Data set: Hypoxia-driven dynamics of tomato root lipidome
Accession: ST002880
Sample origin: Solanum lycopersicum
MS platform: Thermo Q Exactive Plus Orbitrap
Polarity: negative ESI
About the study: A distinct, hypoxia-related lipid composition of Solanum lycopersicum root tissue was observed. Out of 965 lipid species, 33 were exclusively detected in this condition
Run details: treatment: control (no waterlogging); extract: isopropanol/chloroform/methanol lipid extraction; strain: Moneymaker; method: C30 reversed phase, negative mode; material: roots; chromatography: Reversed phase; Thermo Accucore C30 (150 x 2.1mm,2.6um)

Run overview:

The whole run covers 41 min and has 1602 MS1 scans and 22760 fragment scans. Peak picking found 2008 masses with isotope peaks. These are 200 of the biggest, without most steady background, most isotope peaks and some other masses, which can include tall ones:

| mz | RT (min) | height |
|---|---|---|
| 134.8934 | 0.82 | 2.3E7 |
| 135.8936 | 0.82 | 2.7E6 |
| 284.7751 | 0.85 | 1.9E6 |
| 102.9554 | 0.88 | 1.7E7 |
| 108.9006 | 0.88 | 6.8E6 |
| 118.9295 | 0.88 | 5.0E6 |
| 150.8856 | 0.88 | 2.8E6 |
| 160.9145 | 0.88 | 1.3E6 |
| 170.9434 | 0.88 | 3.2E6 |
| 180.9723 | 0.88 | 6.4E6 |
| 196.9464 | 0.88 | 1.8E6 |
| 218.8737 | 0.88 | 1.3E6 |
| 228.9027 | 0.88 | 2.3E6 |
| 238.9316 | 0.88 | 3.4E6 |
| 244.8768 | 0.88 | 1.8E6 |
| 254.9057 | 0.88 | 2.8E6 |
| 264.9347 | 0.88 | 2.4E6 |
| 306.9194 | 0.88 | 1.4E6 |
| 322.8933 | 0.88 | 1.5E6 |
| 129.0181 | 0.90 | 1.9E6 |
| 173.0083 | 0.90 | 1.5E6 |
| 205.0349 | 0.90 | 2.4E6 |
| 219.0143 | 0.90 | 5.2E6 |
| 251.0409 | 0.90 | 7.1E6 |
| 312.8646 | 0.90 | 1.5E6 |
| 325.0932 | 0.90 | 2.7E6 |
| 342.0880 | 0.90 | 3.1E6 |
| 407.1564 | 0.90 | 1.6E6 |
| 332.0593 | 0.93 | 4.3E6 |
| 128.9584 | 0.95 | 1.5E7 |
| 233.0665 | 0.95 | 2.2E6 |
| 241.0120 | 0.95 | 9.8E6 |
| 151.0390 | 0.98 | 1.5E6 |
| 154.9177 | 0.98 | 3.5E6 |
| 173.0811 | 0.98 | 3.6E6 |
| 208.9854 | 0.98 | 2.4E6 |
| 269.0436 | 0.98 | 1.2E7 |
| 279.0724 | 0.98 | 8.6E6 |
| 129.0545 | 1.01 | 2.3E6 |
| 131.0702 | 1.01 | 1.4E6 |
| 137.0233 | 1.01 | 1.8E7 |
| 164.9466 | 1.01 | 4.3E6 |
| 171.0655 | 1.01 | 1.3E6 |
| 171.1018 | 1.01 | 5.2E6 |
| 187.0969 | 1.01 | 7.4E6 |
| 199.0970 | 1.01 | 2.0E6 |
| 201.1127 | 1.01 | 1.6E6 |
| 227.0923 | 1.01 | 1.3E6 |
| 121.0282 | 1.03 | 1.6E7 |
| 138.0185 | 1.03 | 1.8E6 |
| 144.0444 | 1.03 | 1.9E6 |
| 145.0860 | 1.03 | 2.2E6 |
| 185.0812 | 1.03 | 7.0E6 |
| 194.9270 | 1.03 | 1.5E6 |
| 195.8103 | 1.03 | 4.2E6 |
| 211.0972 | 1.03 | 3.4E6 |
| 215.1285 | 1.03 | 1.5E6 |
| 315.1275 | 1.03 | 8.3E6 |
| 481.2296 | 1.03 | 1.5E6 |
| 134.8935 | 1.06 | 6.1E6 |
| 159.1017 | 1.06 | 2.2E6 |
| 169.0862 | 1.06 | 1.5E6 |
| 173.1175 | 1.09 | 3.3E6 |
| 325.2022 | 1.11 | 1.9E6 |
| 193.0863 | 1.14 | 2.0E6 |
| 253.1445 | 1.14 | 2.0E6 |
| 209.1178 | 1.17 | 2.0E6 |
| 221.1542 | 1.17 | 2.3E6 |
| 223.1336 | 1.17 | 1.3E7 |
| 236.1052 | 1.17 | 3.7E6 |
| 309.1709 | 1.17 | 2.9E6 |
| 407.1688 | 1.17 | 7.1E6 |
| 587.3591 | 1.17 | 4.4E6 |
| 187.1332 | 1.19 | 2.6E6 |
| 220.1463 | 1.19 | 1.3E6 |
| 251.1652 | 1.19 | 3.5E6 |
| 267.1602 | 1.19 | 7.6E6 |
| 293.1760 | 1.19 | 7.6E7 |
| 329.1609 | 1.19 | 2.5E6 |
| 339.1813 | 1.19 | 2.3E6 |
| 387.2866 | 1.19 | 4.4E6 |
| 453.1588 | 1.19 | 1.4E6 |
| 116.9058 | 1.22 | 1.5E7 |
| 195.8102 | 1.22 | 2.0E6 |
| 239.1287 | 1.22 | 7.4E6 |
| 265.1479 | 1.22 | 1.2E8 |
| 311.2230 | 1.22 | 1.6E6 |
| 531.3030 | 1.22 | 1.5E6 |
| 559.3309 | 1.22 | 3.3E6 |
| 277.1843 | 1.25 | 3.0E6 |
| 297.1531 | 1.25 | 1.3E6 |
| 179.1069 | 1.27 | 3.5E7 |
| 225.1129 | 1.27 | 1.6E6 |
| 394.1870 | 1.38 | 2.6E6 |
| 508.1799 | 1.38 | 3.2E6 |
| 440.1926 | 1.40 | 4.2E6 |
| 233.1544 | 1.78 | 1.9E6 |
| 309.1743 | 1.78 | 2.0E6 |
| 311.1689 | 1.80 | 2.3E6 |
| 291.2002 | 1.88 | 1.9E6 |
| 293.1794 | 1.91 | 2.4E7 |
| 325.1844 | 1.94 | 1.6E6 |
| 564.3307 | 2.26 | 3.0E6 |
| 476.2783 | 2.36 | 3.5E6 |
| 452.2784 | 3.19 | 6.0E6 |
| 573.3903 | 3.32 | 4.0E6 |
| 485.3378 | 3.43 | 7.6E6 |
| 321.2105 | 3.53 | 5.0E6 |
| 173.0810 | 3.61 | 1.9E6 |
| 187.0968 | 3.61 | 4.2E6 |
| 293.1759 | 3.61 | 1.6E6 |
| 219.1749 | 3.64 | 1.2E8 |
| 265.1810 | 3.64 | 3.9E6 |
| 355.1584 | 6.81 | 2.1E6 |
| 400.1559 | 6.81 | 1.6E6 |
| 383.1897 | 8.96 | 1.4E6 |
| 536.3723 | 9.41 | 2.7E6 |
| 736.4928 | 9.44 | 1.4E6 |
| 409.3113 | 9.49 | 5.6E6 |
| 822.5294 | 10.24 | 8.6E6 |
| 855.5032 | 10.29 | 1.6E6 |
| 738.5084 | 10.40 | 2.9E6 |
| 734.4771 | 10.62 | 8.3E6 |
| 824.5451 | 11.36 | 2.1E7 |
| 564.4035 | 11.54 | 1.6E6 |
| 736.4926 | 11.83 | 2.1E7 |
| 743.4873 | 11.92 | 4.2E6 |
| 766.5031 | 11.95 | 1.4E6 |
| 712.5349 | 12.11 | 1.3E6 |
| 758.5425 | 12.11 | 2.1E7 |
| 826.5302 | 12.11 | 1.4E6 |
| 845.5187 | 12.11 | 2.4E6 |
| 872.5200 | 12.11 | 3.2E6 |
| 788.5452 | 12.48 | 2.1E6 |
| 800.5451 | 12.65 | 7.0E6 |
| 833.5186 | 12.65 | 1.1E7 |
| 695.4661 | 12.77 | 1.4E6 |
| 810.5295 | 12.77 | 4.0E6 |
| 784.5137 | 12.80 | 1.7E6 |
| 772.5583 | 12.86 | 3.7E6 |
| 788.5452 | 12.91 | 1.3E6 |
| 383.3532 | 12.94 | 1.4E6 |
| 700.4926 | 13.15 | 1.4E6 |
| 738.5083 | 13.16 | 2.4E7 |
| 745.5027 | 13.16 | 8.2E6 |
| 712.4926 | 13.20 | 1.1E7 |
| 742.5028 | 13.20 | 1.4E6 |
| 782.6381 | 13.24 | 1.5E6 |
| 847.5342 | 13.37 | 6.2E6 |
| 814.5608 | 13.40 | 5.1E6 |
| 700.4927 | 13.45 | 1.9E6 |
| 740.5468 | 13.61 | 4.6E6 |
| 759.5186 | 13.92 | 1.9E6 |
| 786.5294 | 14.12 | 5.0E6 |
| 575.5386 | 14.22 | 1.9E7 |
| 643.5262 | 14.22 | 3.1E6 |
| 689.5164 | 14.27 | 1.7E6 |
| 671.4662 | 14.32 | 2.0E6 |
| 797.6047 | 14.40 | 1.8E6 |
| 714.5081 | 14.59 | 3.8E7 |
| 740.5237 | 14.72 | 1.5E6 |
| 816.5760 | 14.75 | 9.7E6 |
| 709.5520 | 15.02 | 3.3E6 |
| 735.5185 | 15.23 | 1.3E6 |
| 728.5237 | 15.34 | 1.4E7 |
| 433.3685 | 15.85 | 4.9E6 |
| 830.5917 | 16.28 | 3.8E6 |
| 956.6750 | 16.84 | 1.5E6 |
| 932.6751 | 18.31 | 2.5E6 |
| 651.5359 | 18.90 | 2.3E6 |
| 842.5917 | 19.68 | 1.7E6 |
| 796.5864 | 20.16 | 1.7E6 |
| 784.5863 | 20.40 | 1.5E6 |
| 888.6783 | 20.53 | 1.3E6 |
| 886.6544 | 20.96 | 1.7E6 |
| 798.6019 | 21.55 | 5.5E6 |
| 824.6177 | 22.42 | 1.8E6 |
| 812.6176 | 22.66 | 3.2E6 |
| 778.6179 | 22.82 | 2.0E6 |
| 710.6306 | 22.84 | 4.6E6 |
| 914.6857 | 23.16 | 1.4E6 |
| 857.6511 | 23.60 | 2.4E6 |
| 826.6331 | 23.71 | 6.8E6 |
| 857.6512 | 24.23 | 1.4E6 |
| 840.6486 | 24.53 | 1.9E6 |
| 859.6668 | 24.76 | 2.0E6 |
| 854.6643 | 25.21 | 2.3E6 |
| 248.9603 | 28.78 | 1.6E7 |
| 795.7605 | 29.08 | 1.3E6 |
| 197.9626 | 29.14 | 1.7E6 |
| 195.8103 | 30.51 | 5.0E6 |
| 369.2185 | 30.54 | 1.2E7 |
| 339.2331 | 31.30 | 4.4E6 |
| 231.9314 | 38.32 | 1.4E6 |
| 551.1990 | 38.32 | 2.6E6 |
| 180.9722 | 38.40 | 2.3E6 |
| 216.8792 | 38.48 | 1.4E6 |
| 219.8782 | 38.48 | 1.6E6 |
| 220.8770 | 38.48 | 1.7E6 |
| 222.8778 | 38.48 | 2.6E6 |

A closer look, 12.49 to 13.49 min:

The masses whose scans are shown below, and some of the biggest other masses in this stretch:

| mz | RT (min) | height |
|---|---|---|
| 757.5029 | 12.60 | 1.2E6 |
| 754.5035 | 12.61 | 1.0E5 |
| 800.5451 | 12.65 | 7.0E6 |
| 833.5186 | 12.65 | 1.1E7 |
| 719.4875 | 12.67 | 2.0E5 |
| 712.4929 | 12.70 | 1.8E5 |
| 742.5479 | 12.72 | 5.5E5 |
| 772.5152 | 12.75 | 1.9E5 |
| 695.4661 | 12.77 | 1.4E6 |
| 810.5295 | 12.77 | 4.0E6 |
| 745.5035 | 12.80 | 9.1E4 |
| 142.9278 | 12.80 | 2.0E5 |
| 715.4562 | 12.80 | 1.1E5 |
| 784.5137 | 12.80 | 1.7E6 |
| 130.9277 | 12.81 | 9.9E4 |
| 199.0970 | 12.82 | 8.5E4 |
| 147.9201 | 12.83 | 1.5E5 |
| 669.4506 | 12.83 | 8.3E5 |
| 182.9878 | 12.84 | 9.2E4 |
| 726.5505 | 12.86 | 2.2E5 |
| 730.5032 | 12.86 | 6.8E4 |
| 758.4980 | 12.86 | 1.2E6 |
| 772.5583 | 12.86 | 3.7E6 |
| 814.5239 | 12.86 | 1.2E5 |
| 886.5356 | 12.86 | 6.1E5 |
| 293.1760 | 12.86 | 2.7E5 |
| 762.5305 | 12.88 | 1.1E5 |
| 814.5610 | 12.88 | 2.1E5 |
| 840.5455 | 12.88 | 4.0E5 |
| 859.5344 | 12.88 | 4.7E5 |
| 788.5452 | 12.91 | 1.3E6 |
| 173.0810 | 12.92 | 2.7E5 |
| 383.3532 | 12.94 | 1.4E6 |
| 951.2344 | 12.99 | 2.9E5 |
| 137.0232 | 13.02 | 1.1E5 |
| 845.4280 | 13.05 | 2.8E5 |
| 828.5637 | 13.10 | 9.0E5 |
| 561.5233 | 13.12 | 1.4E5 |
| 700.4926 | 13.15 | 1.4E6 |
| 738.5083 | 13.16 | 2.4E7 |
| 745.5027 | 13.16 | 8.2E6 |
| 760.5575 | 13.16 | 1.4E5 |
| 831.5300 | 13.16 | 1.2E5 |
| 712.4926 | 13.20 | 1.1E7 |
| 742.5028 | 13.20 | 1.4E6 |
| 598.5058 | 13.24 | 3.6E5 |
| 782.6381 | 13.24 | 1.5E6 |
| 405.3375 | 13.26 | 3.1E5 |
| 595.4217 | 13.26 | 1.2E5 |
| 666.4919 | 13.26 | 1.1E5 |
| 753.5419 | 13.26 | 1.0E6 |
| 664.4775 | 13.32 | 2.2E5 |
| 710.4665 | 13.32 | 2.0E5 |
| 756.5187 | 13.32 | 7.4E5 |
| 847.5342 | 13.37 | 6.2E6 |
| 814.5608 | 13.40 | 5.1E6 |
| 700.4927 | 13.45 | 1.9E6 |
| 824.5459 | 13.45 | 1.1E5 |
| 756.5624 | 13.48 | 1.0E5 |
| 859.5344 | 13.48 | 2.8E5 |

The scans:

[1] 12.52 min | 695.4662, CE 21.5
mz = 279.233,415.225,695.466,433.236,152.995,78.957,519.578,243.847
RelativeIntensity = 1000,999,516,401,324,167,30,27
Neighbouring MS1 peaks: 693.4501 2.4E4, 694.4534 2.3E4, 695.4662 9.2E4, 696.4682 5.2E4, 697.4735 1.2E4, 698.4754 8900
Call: PA 18:2_18:2, C39H69O8P, [M-H]-; phosphatidic acid by its class-specific fragments. Chain lengths come from the fragments; sn-positions and double-bond positions are open.
Annotated peaks:
m/z 279.233 C18H31O2-
m/z 415.225 C21H36O6P-
m/z 433.236 C21H38O7P-
m/z 695.466 C39H68O8P- precursor

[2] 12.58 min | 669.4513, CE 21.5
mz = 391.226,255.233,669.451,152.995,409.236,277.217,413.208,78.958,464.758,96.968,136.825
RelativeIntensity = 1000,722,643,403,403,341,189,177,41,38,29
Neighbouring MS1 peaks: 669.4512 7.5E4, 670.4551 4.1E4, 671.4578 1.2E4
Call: Level 3: PA 16:0_18:3 | C37H67O8P | [M-H]-.
Annotated peaks:
m/z 152.995 C3H6O5P-
m/z 255.233 C16H31O2-
m/z 277.217 C18H29O2-
m/z 391.226 C19H36O6P-
m/z 409.236 C19H38O7P-
m/z 669.451 C37H66O8P- precursor

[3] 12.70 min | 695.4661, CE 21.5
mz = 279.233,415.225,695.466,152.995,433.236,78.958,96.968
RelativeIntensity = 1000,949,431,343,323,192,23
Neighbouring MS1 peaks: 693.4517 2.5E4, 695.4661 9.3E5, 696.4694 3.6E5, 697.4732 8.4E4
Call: Lipid: PA 18:2_18:2 (C39H69O8P, [M-H]-).
Annotated peaks:
m/z 279.233 C18H31O2-
m/z 415.225 C21H36O6P-
m/z 433.236 C21H38O7P-
m/z 695.466 C39H68O8P- precursor

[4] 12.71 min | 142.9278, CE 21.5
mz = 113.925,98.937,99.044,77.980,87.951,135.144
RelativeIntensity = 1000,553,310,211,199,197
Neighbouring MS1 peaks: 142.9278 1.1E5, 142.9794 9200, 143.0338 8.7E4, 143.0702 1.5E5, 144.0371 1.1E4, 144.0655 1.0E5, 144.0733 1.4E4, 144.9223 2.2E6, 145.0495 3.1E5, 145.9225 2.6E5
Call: Reads as inorganic or metal-containing ion. Confidence 0.80. The spectrum may be mixed.

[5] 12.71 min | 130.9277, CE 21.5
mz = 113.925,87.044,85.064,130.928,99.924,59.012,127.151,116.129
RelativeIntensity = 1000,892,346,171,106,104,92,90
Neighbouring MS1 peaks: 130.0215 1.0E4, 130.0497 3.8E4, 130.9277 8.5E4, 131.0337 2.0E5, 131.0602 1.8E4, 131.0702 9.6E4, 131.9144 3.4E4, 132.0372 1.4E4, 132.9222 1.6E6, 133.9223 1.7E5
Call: Reads as inorganic or metal-containing ion. Confidence 0.80. The spectrum may be mixed.

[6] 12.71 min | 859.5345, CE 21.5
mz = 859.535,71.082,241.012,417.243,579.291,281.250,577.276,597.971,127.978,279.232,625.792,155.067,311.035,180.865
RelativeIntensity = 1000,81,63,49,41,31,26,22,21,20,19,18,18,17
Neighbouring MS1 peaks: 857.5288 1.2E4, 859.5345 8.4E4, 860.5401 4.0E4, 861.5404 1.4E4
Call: The fragments point to phosphatidylinositol: PI 18:1_18:2, C45H81O13P, [M-H]-.
Annotated peaks:
m/z 241.012 C6H10O8P-
m/z 279.232 C18H31O2-
m/z 417.243 C28H33O3-
m/z 859.535 C45H80O13P- precursor

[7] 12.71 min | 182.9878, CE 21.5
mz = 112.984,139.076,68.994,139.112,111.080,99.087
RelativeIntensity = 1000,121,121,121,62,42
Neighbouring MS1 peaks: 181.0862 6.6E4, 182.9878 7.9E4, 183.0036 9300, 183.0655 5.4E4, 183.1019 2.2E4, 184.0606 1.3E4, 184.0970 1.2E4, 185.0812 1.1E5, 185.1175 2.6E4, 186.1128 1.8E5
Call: Reads as inorganic or metal-containing ion. A better scan would help confirm this. Confidence 0.78. The spectrum may be mixed.

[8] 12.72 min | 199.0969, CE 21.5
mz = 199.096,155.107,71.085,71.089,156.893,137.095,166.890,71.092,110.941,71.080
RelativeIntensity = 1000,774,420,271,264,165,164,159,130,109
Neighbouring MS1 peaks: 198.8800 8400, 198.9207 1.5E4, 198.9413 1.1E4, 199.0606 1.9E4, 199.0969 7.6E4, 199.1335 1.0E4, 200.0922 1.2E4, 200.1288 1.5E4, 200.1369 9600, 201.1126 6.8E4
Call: Tentative composition C10H15O4-. May be an in-source fragment.

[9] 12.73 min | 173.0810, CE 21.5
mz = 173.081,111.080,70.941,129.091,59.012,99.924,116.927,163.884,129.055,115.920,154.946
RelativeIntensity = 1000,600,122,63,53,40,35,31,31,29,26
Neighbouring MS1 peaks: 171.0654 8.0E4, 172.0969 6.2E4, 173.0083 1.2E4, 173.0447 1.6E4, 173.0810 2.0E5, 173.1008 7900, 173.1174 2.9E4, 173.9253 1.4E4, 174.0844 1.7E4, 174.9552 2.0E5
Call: Reads as inorganic or metal-containing ion. A better scan would help confirm this. Confidence 0.78.

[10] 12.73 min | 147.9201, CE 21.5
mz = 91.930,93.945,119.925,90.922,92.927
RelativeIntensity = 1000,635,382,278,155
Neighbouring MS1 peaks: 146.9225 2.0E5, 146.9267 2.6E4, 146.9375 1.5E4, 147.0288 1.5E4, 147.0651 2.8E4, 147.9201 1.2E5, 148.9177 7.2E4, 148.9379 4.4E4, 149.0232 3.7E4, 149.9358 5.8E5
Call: Reads as inorganic or metal-containing ion. Confidence 0.80.

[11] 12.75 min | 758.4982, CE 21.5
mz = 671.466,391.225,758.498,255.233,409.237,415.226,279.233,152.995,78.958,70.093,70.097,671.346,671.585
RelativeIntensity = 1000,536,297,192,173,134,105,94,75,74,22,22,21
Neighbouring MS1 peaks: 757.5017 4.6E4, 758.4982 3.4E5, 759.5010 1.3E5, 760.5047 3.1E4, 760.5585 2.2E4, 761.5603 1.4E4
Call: Composition C40H73NO10P-; not identified further. Confidence 1.00.
Annotated peaks:
m/z 152.995 C3H6O5P-
m/z 255.233 C16H31O2-
m/z 279.233 C18H31O2-
m/z 391.225 C19H36O6P-
m/z 409.237 C19H38O7P-
m/z 415.226 C21H36O6P-
m/z 671.466 C37H68O8P- (C3H5NO2 lost)
m/z 758.498 C40H73NO10P- precursor

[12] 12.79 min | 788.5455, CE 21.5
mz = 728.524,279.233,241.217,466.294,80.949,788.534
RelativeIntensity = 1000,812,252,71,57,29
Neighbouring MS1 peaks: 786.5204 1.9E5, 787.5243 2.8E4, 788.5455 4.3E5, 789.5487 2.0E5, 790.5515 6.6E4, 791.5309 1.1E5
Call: Fragments are those of a phosphatidylcholine. Mass fits PC 15:0_18:2, C41H78NO8P, as [M+HCOO]-.
Annotated peaks:
m/z 241.217 C15H29O2-
m/z 279.233 C18H31O2-
m/z 466.294 C22H45NO7P-
m/z 728.524 C40H75NO8P- (C2H4O2 lost)

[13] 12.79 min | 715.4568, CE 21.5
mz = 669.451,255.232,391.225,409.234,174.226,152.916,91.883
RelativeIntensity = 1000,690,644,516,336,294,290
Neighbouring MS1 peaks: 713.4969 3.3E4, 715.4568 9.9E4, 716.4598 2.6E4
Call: This mass peaks at the same time as that of scan 2, and together they fit one molecule, C37H67O8P, as [M-H]- there and [M+HCOO]- here. So this ion is probably C38H68O10P-.
Annotated peaks:
m/z 255.232 C16H31O2-
m/z 391.225 C19H36O6P-
m/z 669.451 C37H66O8P- (CH2O2 lost)

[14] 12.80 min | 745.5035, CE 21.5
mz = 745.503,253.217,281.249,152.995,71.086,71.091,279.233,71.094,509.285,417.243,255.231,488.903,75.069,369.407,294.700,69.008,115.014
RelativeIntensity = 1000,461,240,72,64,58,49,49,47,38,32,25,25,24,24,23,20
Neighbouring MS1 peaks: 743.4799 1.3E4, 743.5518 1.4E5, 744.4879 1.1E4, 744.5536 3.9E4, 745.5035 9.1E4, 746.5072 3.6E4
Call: [M-H]- of PG 16:1_18:1, C40H75O10P (rule-based lipid annotation). Double-bond positions are not determined.
Annotated peaks:
m/z 71.086 C5H11-
m/z 152.995 C3H6O5P-
m/z 253.217 C16H29O2-
m/z 279.233 C18H31O2-
m/z 281.249 C18H33O2-
m/z 745.503 C40H74O10P- precursor

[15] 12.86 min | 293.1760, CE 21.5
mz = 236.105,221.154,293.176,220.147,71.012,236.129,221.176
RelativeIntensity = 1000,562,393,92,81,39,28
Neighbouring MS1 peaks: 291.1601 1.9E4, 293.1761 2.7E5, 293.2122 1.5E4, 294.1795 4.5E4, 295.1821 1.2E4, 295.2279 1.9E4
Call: Composition C17H25O4-; not identified further. Confidence 1.00.
Annotated peaks:
m/z 221.154 C14H21O2- (C3H4O2 lost)
m/z 236.105 C13H16O4-•
m/z 293.176 C17H25O4- precursor

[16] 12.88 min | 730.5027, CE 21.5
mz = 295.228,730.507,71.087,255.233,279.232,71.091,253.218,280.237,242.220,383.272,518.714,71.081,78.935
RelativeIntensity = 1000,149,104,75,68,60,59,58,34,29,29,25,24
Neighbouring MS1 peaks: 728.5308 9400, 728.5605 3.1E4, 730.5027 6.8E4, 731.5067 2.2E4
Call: Probably PE 34:2;O, C39H74NO9P, as [M-H]-. Confidence 0.88.
Annotated peaks:
m/z 71.087 C5H11-
m/z 253.218 C16H29O2-
m/z 255.233 C16H31O2-
m/z 295.228 C18H31O3-
m/z 730.507 C39H73NO9P- precursor

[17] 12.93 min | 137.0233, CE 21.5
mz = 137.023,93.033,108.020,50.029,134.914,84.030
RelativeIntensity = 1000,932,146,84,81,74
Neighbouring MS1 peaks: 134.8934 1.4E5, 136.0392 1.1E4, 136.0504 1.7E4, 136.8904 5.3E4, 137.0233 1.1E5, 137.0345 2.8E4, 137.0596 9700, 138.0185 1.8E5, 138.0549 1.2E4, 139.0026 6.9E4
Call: Neutral losses: CO2 to 93.033.

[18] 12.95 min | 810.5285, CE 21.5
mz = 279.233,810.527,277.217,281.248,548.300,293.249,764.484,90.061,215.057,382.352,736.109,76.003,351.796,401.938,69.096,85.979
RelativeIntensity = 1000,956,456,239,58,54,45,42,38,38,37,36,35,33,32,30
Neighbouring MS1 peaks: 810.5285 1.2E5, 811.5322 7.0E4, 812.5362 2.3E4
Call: Composition C44H77NO10P-; not identified further. Confidence 0.93.
Annotated peaks:
m/z 277.217 C18H29O2-
m/z 279.233 C18H31O2-
m/z 281.248 C18H33O2-
m/z 293.249 C19H33O2-
m/z 548.300 C26H47NO9P-
m/z 810.527 C44H77NO10P- precursor

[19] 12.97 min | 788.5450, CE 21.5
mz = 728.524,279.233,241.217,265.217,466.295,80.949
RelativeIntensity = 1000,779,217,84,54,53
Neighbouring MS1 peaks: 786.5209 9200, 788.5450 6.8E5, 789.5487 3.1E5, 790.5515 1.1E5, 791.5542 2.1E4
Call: PC 15:0_18:2, C41H78NO8P, [M+HCOO]-; phosphatidylcholine by its class-specific fragments.
Annotated peaks:
m/z 241.217 C15H29O2-
m/z 265.217 C17H29O2-
m/z 279.233 C18H31O2-
m/z 466.295 C22H45NO7P-
m/z 728.524 C40H75NO8P- (C2H4O2 lost)

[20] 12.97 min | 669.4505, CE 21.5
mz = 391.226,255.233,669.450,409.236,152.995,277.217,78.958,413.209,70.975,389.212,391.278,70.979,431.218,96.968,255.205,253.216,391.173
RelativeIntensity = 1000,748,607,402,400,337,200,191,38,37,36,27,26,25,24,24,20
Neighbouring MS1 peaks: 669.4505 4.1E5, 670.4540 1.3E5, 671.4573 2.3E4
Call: [M-H]- of PA 16:0_18:3, C37H67O8P (rule-based lipid annotation).
Annotated peaks:
m/z 152.995 C3H6O5P-
m/z 255.233 C16H31O2-
m/z 277.217 C18H29O2-
m/z 391.226 C19H36O6P-
m/z 409.236 C19H38O7P-
m/z 413.209 C21H34O6P-
m/z 669.450 C37H66O8P- precursor

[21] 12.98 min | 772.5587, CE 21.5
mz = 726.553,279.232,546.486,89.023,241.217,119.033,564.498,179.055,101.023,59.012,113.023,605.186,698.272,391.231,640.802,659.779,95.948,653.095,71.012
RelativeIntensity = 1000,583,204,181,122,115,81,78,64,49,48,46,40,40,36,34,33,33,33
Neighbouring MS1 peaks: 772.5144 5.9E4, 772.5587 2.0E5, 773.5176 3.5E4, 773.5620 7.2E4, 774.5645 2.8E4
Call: Composition C42H78NO11-; not identified further. Confidence 0.98. Likely class: Sphingolipids.
Annotated peaks:
m/z 241.217 C15H29O2-
m/z 279.232 C18H31O2-
m/z 564.498 C35H66NO4-
m/z 726.553 C41H76NO9- (CH2O2 lost)

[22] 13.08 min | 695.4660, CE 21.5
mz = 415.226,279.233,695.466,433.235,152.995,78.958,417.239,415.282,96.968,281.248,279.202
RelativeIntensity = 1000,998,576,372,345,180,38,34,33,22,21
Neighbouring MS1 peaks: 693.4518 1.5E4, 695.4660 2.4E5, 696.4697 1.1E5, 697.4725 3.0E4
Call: Fragments are those of a phosphatidic acid. Mass fits PA 18:2_18:2, C39H69O8P, as [M-H]-.
Annotated peaks:
m/z 279.233 C18H31O2-
m/z 415.226 C21H36O6P-
m/z 433.235 C21H38O7P-
m/z 695.466 C39H68O8P- precursor

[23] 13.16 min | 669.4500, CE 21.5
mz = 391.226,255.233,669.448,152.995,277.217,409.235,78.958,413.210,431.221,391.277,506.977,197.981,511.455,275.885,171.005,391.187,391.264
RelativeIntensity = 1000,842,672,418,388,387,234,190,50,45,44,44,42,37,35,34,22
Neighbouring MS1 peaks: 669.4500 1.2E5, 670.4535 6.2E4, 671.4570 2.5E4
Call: phosphatidic acid; PA 16:0_18:3; C37H67O8P; [M-H]-. Chain lengths come from the fragments; sn-positions and double-bond positions are open.
Annotated peaks:
m/z 255.233 C16H31O2-
m/z 277.217 C18H29O2-
m/z 391.226 C19H36O6P-
m/z 409.235 C19H38O7P-
m/z 413.210 C21H34O6P-
m/z 431.221 C21H36O7P-
m/z 669.448 C37H66O8P- precursor

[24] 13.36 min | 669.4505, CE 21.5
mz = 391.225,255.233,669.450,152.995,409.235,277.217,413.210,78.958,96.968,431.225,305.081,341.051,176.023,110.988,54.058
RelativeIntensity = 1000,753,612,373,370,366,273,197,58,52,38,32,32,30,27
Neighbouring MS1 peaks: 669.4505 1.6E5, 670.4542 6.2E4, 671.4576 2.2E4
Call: Lipid: PA 16:0_18:3 (C37H67O8P, [M-H]-).
Annotated peaks:
m/z 255.233 C16H31O2-
m/z 277.217 C18H29O2-
m/z 391.225 C19H36O6P-
m/z 409.235 C19H38O7P-
m/z 413.210 C21H34O6P-
m/z 669.450 C37H66O8P- precursor

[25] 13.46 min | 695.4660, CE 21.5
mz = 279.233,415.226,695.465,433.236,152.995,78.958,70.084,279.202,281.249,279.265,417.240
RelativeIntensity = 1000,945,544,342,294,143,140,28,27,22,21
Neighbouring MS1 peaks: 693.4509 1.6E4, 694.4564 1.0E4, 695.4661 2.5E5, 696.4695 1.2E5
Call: PA 18:2_18:2, C39H69O8P, [M-H]-; phosphatidic acid by its class-specific fragments.
Annotated peaks:
m/z 279.233 C18H31O2-
m/z 415.226 C21H36O6P-
m/z 433.236 C21H38O7P-
m/z 695.465 C39H68O8P- precursor

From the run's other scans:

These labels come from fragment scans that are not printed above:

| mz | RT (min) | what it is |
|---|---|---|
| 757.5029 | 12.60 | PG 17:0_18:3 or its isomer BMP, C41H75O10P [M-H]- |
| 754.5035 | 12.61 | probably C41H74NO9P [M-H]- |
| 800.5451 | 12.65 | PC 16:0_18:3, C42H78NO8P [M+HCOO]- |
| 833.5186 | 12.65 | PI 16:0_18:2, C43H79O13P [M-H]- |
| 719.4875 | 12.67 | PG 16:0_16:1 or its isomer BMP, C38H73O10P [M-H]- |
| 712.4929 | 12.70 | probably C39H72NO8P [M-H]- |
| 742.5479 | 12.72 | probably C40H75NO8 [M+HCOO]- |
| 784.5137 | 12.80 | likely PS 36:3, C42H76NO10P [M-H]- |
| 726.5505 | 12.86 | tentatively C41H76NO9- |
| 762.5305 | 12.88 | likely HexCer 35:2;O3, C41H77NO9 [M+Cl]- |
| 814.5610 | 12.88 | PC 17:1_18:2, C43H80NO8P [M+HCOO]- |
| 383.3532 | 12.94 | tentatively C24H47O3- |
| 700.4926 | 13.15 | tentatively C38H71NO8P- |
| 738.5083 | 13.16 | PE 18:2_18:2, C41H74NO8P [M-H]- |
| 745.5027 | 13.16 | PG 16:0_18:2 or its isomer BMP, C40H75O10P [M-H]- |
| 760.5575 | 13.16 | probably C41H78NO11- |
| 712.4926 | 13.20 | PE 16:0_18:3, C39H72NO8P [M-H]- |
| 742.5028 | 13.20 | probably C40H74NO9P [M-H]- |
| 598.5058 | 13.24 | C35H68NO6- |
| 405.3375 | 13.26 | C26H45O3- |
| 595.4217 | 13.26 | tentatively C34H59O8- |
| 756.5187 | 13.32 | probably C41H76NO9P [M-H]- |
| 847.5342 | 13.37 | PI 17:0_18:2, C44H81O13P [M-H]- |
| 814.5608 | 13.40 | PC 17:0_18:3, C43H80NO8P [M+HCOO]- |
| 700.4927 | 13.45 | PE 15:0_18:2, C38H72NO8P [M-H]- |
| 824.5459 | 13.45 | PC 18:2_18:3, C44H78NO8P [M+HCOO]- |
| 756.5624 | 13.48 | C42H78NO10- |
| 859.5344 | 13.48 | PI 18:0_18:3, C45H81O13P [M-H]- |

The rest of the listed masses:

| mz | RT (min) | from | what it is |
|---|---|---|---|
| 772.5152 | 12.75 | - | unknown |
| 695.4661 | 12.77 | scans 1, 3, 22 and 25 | PA 18:2_18:2, C39H69O8P [M-H]- |
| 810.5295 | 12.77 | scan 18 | C44H77NO10P- |
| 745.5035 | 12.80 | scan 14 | PG 16:1_18:1 or its isomer BMP, C40H75O10P [M-H]- |
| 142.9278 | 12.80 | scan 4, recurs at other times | probably an inorganic or metal-containing ion (perhaps background, or a peak's tail) |
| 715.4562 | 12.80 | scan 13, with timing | probably [M+HCOO]- of the molecule that gives 669.4506 (PA 16:0_18:3) |
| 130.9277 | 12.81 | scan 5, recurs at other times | probably an inorganic or metal-containing ion (perhaps background, or a peak's tail) |
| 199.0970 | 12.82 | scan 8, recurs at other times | tentatively C10H15O4- (perhaps background, or a peak's tail) |
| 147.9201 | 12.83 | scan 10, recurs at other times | probably an inorganic or metal-containing ion (perhaps background, or a peak's tail) |
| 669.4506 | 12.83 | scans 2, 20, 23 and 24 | PA 16:0_18:3, C37H67O8P [M-H]- |
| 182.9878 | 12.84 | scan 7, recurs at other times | probably an inorganic or metal-containing ion (perhaps background, or a peak's tail) |
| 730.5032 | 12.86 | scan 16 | likely PE 34:2;O, C39H74NO9P [M-H]- |
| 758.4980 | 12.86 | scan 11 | C40H73NO10P- |
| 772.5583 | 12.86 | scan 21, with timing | probably [M+HCOO]- of the molecule that gives 762.5305 (likely HexCer 35:2;O3) |
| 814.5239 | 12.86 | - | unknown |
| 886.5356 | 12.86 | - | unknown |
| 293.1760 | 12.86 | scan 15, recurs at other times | C17H25O4- (perhaps background, or a peak's tail) |
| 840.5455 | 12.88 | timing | probably [M+CF3COO]- of the molecule that gives 762.5305 (likely HexCer 35:2;O3) |
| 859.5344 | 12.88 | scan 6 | PI 18:1_18:2, C45H81O13P [M-H]- |
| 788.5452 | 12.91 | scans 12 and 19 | PC 15:0_18:2, C41H78NO8P [M+HCOO]- |
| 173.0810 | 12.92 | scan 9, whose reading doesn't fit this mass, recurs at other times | unknown (perhaps background, or a peak's tail) |
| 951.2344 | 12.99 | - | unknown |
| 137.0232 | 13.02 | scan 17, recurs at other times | unknown (perhaps background, or a peak's tail) |
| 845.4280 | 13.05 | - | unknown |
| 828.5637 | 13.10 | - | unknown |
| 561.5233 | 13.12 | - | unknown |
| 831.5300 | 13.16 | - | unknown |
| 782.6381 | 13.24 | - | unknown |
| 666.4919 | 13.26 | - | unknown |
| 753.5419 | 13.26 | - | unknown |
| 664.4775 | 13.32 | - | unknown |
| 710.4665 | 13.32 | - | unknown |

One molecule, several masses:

- At 12.83 min, 2 masses probably come from one molecule, PA 16:0_18:3 (C37H67O8P): 669.4506 [M-H]- and 715.4562 [M+HCOO]-.
- At 12.88 min, 3 masses probably come from one molecule, likely HexCer 35:2;O3 (C41H77NO9): 762.5305 [M+Cl]-, 772.5583 [M+HCOO]- and 840.5455 [M+CF3COO]-.